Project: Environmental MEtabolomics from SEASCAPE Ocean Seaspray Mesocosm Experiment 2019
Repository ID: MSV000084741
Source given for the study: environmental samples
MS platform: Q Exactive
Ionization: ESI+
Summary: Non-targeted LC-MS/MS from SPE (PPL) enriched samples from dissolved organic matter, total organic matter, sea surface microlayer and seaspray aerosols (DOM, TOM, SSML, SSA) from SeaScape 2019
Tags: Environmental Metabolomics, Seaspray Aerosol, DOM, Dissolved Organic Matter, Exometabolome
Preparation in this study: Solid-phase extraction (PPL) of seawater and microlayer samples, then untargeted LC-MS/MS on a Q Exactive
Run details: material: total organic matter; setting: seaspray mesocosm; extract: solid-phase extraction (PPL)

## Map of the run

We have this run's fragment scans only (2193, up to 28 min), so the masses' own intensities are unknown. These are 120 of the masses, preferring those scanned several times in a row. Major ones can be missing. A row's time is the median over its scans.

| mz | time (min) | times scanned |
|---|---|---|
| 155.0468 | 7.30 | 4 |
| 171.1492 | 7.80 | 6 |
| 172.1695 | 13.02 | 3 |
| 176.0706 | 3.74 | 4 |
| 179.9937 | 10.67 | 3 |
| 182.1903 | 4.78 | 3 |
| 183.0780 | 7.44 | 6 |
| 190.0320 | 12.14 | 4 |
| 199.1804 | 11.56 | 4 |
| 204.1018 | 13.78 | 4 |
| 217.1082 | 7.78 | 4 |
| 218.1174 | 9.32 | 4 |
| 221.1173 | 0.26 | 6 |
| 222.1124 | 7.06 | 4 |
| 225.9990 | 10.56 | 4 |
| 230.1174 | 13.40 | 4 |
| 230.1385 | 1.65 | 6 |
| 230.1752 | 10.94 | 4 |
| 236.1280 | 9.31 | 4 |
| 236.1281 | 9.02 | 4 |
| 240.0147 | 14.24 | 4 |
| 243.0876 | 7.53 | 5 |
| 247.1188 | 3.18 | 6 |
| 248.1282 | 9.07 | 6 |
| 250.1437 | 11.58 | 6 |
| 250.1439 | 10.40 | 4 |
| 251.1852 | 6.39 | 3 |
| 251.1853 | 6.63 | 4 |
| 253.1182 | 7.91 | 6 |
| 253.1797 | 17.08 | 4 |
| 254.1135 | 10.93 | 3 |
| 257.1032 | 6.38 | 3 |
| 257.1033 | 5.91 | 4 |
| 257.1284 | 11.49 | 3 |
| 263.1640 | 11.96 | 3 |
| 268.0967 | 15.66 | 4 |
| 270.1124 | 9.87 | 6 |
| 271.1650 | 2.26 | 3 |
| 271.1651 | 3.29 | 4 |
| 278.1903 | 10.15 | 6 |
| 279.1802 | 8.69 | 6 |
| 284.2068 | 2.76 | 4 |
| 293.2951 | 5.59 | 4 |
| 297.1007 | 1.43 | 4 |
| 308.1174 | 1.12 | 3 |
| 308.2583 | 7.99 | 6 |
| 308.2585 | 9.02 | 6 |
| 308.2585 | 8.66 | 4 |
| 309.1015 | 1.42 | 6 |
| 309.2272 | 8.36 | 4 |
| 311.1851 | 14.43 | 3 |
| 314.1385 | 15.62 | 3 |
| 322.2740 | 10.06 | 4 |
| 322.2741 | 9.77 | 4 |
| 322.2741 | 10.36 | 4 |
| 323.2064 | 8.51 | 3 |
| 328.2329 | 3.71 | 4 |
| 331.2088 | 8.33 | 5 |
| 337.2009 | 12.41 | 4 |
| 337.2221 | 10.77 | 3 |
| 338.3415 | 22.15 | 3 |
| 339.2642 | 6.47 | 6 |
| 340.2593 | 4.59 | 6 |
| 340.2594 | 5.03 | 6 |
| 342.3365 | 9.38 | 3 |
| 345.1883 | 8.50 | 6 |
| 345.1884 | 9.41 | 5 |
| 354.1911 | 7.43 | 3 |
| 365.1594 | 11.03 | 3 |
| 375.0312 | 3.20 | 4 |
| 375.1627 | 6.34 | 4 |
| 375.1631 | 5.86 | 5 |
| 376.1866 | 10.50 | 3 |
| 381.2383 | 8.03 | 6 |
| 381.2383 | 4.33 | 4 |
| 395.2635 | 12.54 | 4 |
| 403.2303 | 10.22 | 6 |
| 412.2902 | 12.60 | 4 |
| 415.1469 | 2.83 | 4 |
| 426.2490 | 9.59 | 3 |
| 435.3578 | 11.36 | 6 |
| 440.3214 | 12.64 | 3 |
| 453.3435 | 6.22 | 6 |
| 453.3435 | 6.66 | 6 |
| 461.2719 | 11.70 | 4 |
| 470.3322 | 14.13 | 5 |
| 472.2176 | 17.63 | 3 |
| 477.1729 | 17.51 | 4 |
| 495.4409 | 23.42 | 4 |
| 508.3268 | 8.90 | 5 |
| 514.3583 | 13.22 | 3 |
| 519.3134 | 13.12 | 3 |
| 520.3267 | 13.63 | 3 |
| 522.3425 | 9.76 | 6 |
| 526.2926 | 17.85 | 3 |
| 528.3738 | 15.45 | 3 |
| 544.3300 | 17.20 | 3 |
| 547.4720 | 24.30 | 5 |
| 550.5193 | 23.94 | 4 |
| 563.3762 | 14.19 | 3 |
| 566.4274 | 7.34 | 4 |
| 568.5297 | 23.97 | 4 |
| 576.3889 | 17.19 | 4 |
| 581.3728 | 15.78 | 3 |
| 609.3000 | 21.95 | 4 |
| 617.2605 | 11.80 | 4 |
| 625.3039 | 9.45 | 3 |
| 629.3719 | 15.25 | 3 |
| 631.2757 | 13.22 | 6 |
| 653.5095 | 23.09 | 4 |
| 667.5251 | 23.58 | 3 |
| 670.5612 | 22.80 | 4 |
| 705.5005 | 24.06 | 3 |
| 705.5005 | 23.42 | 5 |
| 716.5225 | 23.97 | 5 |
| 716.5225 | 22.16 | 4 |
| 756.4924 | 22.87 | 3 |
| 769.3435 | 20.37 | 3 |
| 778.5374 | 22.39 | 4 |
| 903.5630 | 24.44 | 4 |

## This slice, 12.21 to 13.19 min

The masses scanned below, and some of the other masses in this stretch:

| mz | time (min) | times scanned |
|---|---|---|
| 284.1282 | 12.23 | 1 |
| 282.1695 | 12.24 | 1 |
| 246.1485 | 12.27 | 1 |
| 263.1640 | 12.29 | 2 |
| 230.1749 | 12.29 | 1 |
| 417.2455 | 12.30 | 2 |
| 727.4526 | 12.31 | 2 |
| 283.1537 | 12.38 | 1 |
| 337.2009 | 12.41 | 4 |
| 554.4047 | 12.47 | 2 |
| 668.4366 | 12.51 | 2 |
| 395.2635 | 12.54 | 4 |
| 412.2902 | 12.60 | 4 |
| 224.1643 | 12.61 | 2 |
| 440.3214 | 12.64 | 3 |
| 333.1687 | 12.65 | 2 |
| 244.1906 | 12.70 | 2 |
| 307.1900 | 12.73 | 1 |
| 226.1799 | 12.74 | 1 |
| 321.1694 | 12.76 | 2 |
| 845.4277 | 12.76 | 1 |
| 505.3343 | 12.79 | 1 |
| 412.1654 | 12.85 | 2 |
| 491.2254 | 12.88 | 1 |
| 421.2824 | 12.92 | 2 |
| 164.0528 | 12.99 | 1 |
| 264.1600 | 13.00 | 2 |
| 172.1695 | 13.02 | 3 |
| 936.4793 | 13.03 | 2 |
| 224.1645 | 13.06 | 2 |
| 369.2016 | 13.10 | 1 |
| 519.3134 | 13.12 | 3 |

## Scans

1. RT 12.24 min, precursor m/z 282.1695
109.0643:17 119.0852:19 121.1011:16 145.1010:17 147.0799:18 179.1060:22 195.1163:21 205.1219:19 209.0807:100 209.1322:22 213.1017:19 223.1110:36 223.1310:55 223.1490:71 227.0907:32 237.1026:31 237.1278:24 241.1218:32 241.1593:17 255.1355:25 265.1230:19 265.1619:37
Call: Probably not a sample metabolite as such: calcium adduct ion, CaC10H27N4ONa+.

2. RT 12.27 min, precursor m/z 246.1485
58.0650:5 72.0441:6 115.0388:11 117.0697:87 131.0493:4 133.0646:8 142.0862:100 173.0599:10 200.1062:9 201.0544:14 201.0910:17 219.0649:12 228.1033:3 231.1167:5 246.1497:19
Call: Ion formula C15H20NO2+; adduct and structure open.
Peak formulas, by exact mass: 246.1497: C15H20NO2+ precursor | 201.0910: C13H13O2+ (loss of C2H7N) | 200.1062: C13H14NO+ (loss of C2H6O) | 173.0599: C11H9O2+ (loss of C4H11N) | 142.0862: C7H12NO2+ | 133.0646: C9H9O+ | 117.0697: C9H9+ | 72.0441: C3H6NO+ | 58.0650: C3H8N+

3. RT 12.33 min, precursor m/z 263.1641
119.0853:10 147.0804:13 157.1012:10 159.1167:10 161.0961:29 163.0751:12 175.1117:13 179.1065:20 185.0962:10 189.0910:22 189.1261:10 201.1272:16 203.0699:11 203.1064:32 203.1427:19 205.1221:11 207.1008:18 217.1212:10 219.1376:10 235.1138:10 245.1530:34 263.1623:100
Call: Ion formula C16H23O3+; adduct and structure open.
Peak formulas, by exact mass: 263.1623: C16H23O3+ precursor | 245.1530: C16H21O2+ (loss of H2O) | 219.1376: C14H19O2+ (loss of C2H4O) | 217.1212: C14H17O2+ (loss of C2H6O) | 207.1008: C12H15O3+ (loss of C4H8) | 205.1221: C13H17O2+ (loss of C3H6O) | 203.1427: C14H19O+ (loss of C2H4O2) | 203.1064: C13H15O2+ (loss of C3H8O) | 201.1272: C14H17O+ (loss of C2H6O2) | 189.0910: C12H13O2+ (loss of C4H10O) | 185.0962: C13H13O+ | 179.1065: C11H15O2+ (loss of C5H8O) | 175.1117: C12H15O+ (loss of C4H8O2) | 163.0751: C10H11O2+ | 161.0961: C11H13O+ | 159.1167: C12H15+ | 157.1012: C12H13+ | 147.0804: C10H11O+ | 119.0853: C9H11+

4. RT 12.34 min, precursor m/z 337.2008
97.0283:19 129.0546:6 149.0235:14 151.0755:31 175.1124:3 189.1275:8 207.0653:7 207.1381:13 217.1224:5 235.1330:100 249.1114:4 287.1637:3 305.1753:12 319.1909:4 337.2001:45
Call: C19H29O5+; most likely C19H28O5 as [M+H]+. No structure assigned.
Peak formulas, by exact mass: 337.2001: C19H29O5+ precursor | 305.1753: C18H25O4+ (loss of CH4O) | 235.1330: C14H19O3+ | 217.1224: C14H17O2+ | 207.1381: C13H19O2+ | 207.0653: C11H11O4+ | 189.1275: C13H17O+ | 151.0755: C9H11O2+ | 149.0235: C8H5O3+ | 129.0546: C6H9O3+ | 97.0283: C5H5O2+

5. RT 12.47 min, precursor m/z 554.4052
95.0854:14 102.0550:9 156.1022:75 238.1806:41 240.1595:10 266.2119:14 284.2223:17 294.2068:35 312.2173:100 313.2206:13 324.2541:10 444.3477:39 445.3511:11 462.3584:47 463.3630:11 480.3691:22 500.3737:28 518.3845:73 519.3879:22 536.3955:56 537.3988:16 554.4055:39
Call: Ion formula C31H56NO7+; adduct and structure open.
Peak formulas, by exact mass: 554.4055: C31H56NO7+ precursor | 536.3955: C31H54NO6+ (loss of H2O) | 518.3845: C31H52NO5+ (loss of 2 H2O) | 500.3737: C31H50NO4+ (loss of 3 H2O) | 480.3691: C28H50NO5+ (loss of C3H6O2) | 462.3584: C28H48NO4+ (loss of C3H8O3) | 444.3477: C28H46NO3+ | 312.2173: C17H30NO4+ | 294.2068: C17H28NO3+ | 284.2223: C16H30NO3+ | 266.2119: C16H28NO2+ | 240.1595: C13H22NO3+ | 238.1806: C14H24NO2+ | 156.1022: C8H14NO2+ | 102.0550: C4H8NO2+ | 95.0854: C7H11+

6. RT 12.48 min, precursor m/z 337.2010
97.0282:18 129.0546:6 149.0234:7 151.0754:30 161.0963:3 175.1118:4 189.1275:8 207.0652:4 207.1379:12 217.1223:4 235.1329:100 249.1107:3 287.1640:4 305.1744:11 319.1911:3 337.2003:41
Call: Ion formula C19H29O5+; adduct and structure open.
Peak formulas, by exact mass: 337.2003: C19H29O5+ precursor | 305.1744: C18H25O4+ (loss of CH4O) | 235.1329: C14H19O3+ | 217.1223: C14H17O2+ | 207.1379: C13H19O2+ | 189.1275: C13H17O+ | 151.0754: C9H11O2+ | 149.0234: C8H5O3+ | 129.0546: C6H9O3+ | 97.0282: C5H5O2+

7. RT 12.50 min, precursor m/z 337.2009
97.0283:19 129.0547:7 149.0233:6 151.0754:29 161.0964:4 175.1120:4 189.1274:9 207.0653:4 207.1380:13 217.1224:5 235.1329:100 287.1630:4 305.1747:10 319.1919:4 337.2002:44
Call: Ion formula C19H29O5+; adduct and structure open.
Peak formulas, by exact mass: 337.2002: C19H29O5+ precursor | 305.1747: C18H25O4+ (loss of CH4O) | 235.1329: C14H19O3+ | 217.1224: C14H17O2+ | 207.1380: C13H19O2+ | 189.1274: C13H17O+ | 161.0964: C11H13O+ | 151.0754: C9H11O2+ | 149.0233: C8H5O3+ | 129.0547: C6H9O3+ | 97.0283: C5H5O2+

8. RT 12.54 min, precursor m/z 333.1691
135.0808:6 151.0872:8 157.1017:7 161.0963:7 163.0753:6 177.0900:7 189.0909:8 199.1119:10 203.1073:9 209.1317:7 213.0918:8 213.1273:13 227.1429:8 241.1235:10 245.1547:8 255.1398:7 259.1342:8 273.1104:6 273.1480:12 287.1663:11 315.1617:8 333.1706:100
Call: Ion formula C19H25O5+; adduct and structure open.
Candidates for C19H24O5 [M+H]+, with the chance of each: COC(=O)C12C(=O)C3C4CC(CC4O)C3C(=O)C1C(C)C=CC2C, p=0.11 | COC(=O)C12C(=O)C3C4CC(O)C(C4)C3C(=O)C1C(C)C=CC2C, p=0.08 | none of these, p=0.81
Peak formulas, by exact mass: 333.1706: C19H25O5+ precursor | 273.1480: C17H21O3+ (loss of C2H4O2) | 227.1429: C16H19O+ | 213.1273: C15H17O+ | 213.0918: C14H13O2+ | 209.1317: C16H17+ | 203.1073: C13H15O2+ | 199.1119: C14H15O+ | 189.0909: C12H13O2+ | 177.0900: C11H13O2+ | 163.0753: C10H11O2+ | 161.0963: C11H13O+ | 157.1017: C12H13+ | 135.0808: C9H11O+

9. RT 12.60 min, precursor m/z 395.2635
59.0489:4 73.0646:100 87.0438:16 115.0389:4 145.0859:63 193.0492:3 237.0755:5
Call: Best ion formula, uncertain: C19H39O8+.
Peak formulas, by exact mass: 145.0859: C7H13O3+ | 87.0438: C4H7O2+ | 73.0646: C4H9O+

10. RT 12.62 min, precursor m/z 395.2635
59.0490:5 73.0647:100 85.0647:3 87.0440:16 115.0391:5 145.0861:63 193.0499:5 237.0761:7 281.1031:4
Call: Best ion formula, uncertain: C19H39O8+.
Peak formulas, by exact mass: 145.0861: C7H13O3+ | 115.0391: C5H7O3+ | 87.0440: C4H7O2+ | 73.0647: C4H9O+ | 59.0490: C3H7O+

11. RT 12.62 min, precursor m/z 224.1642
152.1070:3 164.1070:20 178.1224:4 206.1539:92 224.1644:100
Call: C13H22NO2+; most likely C13H21NO2 as [M+H]+. No structure assigned.
Peak formulas, by exact mass: 224.1644: C13H22NO2+ precursor | 206.1539: C13H20NO+ (loss of H2O) | 178.1224: C11H16NO+ (loss of C2H6O) | 164.1070: C10H14NO+ (loss of C3H8O)

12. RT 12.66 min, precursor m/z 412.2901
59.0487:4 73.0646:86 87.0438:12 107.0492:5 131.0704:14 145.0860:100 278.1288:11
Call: C19H42NO8+; most likely C19H38O8 as [M+NH4]+. No structure assigned.
Peak formulas, by exact mass: 145.0860: C7H13O3+ | 131.0704: C6H11O3+ | 107.0492: C7H7O+ | 87.0438: C4H7O2+ | 73.0646: C4H9O+

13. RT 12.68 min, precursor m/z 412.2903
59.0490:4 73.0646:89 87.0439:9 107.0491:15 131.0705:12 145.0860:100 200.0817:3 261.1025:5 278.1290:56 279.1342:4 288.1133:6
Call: C19H42NO8+; most likely C19H38O8 as [M+NH4]+. No structure assigned.
Peak formulas, by exact mass: 145.0860: C7H13O3+ | 131.0705: C6H11O3+ | 107.0491: C7H7O+ | 87.0439: C4H7O2+ | 73.0646: C4H9O+

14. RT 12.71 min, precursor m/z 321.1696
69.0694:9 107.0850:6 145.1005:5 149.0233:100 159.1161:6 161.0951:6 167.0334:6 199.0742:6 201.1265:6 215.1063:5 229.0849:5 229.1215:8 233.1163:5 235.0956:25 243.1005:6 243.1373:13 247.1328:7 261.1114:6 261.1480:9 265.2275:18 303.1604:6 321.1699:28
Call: C18H25O5+; most likely C18H24O5 as [M+H]+. No structure assigned.
Peak formulas, by exact mass: 321.1699: C18H25O5+ precursor | 261.1480: C16H21O3+ (loss of C2H4O2) | 261.1114: C15H17O4+ (loss of C3H8O) | 247.1328: C15H19O3+ (loss of C3H6O2) | 243.1373: C16H19O2+ (loss of C2H6O3) | 243.1005: C15H15O3+ | 235.0956: C13H15O4+ (loss of C5H10O) | 233.1163: C14H17O3+ (loss of C4H8O2) | 229.1215: C15H17O2+ (loss of C3H8O3) | 215.1063: C14H15O2+ | 201.1265: C14H17O+ | 167.0334: C8H7O4+ | 161.0951: C11H13O+ | 159.1161: C12H15+ | 149.0233: C8H5O3+ | 145.1005: C11H13+ | 107.0850: C8H11+ | 69.0694: C5H9+

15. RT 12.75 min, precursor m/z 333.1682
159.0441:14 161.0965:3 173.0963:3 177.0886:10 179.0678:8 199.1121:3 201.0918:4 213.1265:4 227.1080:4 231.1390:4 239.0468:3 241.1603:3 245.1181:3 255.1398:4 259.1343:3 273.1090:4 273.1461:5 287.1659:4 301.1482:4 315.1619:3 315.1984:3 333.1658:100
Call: Mass differences fit C2H4O2 to 273.1461.

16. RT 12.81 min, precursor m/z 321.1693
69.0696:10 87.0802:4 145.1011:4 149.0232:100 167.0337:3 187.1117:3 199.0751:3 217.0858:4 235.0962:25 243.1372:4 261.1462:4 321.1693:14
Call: Best ion formula, uncertain: C18H25O5+.
Candidates, with the chance of each: bis(3-hydroxy-2,2-dimethylpropyl) benzene-1,2-dicarboxylate, CC(C)(CO)COC(=O)c1ccccc1C(=O)OCC(C)(C)CO as [M+H-H2O]+, p=0.06 | O=C1OCCCCCOCCCCCOC(=O)c2ccccc21 as [M+H]+ (in silico), p=0.04 | none of these, p=0.90
Peak formulas, by exact mass: 321.1693: C18H25O5+ precursor | 235.0962: C13H15O4+ (loss of C5H10O) | 149.0232: C8H5O3+ | 145.1011: C11H13+ | 87.0802: C5H11O+ | 69.0696: C5H9+

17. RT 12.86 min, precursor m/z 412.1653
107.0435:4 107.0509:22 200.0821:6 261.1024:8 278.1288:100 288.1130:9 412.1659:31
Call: Coelenteramide, C25H21N3O3, [M+H]+, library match (level 2). SMILES OC(Cc1ccc(O)cc1)=Nc1ncc(-c2ccc(O)cc2)nc1Cc1ccccc1. Belongs to Benzene and substituted derivatives.
Peak formulas, by exact mass: 412.1659: C25H22N3O3+ precursor | 288.1130: C18H14N3O+ | 278.1288: C17H16N3O+ | 261.1024: C17H13N2O+ | 200.0821: C11H10N3O+

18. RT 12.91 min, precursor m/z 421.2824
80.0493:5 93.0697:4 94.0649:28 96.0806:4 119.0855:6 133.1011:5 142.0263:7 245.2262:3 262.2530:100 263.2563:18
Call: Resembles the [M+H]+ spectrum of Sphingosyl PE (d18:1) (CCCCCCCCCCCCCC=CC(O)C(N)COP(=O)([O-])OCC[NH3+], m/z 423.2982); the precursor differs by -H2. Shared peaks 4, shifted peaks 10. Formula C20H41N2O5P, [M+H]+. The link is tentative.
Peak formulas, by exact mass: 262.2530: C18H32N+ | 245.2262: C18H29+ | 142.0263: C2H9NO4P+ | 133.1011: C10H13+ | 119.0855: C9H11+ | 96.0806: C6H10N+ | 94.0649: C6H8N+ | 93.0697: C7H9+ | 80.0493: C5H6N+

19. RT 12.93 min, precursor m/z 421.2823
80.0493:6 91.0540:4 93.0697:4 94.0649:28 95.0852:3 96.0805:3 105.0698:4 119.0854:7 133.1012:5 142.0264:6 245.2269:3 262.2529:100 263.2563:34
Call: C20H42N2O5P+; most likely C20H41N2O5P as [M+H]+. No structure assigned. Likely class: Organic phosphoric acids and derivatives.
Candidates for C20H41N2O5P [M+H]+, with the chance of each: CCCCCCCCCC=CCCC=CC(O)C(N)COP(=O)(O)OCCN (in silico), p=0.16 | none of these, p=0.84
Peak formulas, by exact mass: 262.2529: C18H32N+ | 142.0264: C2H9NO4P+ | 133.1012: C10H13+ | 119.0854: C9H11+ | 94.0649: C6H8N+ | 80.0493: C5H6N+

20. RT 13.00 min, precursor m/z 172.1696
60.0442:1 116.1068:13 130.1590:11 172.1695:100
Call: [M+H]+ of C10H21NO, probably N,N-Dibutylacetamide, CCCCN(CCCC)C(C)=O.
Candidates for C10H21NO [M+H]+, with the chance of each: N,N-Dibutylacetamide, CCCCN(CCCC)C(C)=O, p=0.71 | none of these, p=0.29
Peak formulas, by exact mass: 172.1695: C10H22NO+ precursor | 130.1590: C8H20N+ (loss of C2H2O) | 116.1068: C6H14NO+ (loss of C4H8) | 60.0442: C2H6NO+

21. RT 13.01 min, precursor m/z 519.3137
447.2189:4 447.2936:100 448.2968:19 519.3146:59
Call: C24H48NaO10+; most likely C24H48O10 as [M+Na]+. No structure assigned. Likely class: Carboxylic acids and derivatives.
Candidates for C24H48O10 [M+Na]+, with the chance of each: CC(O)COC(C)COC(C)COC(C)COC(C)COC(C)COC(C)COCCC(=O)O, p=0.22 | CC(O)COC(C)COC(C)COC(C)COC(C)COC(C)COC(C)COC(C)C(=O)O (in silico), p=0.04 | CCCCCCCOCCOCCOCCOCCOCCOCCOCCOCCC(=O)O, p=0.03 | CC(CO)OCC(C)OCC(C)OCC(C)OCC(C)OCC(C)OCC(C)OCCC(=O)O (in silico), p=0.03 | none of these, p=0.68
Peak formulas, by exact mass: 519.3146: C24H48NaO10+ precursor | 447.2936: C21H44NaO8+ (loss of C3H4O2)

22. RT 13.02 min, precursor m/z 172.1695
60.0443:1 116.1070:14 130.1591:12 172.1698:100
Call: [M+H]+ of C10H21NO, probably N,N-Dibutylacetamide, CCCCN(CCCC)C(C)=O.
Candidates for C10H21NO [M+H]+, with the chance of each: N,N-Dibutylacetamide, CCCCN(CCCC)C(C)=O, p=0.71 | none of these, p=0.29
Peak formulas, by exact mass: 172.1698: C10H22NO+ precursor | 130.1591: C8H20N+ (loss of C2H2O) | 116.1070: C6H14NO+ (loss of C4H8) | 60.0443: C2H6NO+

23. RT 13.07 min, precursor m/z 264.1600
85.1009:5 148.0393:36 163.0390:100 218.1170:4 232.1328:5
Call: C15H22NO3+; most likely C15H21NO3 as [M+H]+. No structure assigned. Likely class: Benzene and substituted derivatives.
Candidates for C15H21NO3 [M+H]+, with the chance of each: methyl 2-(hexylcarbamoyl)benzoate, CCCCCCNC(=O)c1ccccc1C(=O)OC, p=0.46 | none of these, p=0.54
Peak formulas, by exact mass: 232.1328: C14H18NO2+ (loss of CH4O) | 163.0390: C9H7O3+ | 148.0393: C8H6NO2+ | 85.1009: C6H13+

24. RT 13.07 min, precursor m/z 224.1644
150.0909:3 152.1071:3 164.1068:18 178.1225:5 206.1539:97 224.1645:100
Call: C13H22NO2+; most likely C13H21NO2 as [M+H]+. No structure assigned.
Peak formulas, by exact mass: 224.1645: C13H22NO2+ precursor | 206.1539: C13H20NO+ (loss of H2O) | 178.1225: C11H16NO+ (loss of C2H6O) | 164.1068: C10H14NO+ (loss of C3H8O)

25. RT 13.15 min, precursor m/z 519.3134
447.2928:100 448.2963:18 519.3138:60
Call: C24H48NaO10+; most likely C24H48O10 as [M+Na]+. No structure assigned. Likely class: Carboxylic acids and derivatives.
Candidates for C24H48O10 [M+Na]+, with the chance of each: CC(O)COC(C)COC(C)COC(C)COC(C)COC(C)COC(C)COCCC(=O)O, p=0.22 | CC(O)COC(C)COC(C)COC(C)COC(C)COC(C)COC(C)COC(C)C(=O)O (in silico), p=0.04 | CCCCCCCOCCOCCOCCOCCOCCOCCOCCOCCC(=O)O, p=0.03 | CC(CO)OCC(C)OCC(C)OCC(C)OCC(C)OCC(C)OCC(C)OCCC(=O)O (in silico), p=0.03 | none of these, p=0.68
Peak formulas, by exact mass: 519.3138: C24H48NaO10+ precursor | 447.2928: C21H44NaO8+ (loss of C3H4O2)

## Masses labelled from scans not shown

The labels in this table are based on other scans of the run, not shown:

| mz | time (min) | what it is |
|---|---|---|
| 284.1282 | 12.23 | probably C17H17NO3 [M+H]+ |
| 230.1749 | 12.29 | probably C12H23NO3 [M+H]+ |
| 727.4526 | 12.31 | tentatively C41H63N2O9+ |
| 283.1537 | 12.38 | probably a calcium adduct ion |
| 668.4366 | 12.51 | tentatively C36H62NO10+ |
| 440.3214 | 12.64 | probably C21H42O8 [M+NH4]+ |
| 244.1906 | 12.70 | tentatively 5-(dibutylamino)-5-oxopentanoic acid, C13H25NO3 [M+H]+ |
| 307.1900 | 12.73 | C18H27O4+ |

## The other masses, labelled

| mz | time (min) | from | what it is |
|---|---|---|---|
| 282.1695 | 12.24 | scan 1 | probably a calcium adduct ion |
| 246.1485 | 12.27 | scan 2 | C15H20NO2+ |
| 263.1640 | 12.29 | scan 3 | C16H23O3+ |
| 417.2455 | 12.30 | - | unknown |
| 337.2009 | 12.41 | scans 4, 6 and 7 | probably C19H28O5 [M+H]+ |
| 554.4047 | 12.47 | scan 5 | C31H56NO7+ |
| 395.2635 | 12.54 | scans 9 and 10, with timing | probably [M+H]+ of the molecule that gives 412.2902 (C19H38O8) |
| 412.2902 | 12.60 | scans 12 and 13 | probably C19H38O8 [M+NH4]+ |
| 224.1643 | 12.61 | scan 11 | probably C13H21NO2 [M+H]+ |
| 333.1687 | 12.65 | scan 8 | C19H25O5+ |
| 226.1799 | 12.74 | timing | probably [M+H-H2O]+ of the molecule that gives 244.1906 (tentatively 5-(dibutylamino)-5-oxopentanoic acid) |
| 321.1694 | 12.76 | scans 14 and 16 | probably C18H24O5 [M+H]+ |
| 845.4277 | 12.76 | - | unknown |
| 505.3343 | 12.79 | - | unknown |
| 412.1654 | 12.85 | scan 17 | putatively Coelenteramide, C25H21N3O3 [M+H]+ |
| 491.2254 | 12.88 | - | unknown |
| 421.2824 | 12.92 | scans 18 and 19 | probably C20H41N2O5P [M+H]+ |
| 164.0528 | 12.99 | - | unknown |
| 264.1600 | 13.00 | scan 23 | probably C15H21NO3 [M+H]+ |
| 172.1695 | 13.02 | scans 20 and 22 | likely N,N-Dibutylacetamide, C10H21NO [M+H]+, usually a lab contaminant |
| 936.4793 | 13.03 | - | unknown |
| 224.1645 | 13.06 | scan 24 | probably C13H21NO2 [M+H]+ |
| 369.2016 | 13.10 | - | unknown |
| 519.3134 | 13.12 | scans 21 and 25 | probably C24H48O10 [M+Na]+ |

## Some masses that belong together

- At 12.60 min, 2 masses probably come from one molecule, C19H38O8: 412.2902 [M+NH4]+ and 395.2635 [M+H]+.
- At 12.70 min, 2 masses probably come from one molecule, tentatively 5-(dibutylamino)-5-oxopentanoic acid (C13H25NO3): 244.1906 [M+H]+ and 226.1799 [M+H-H2O]+.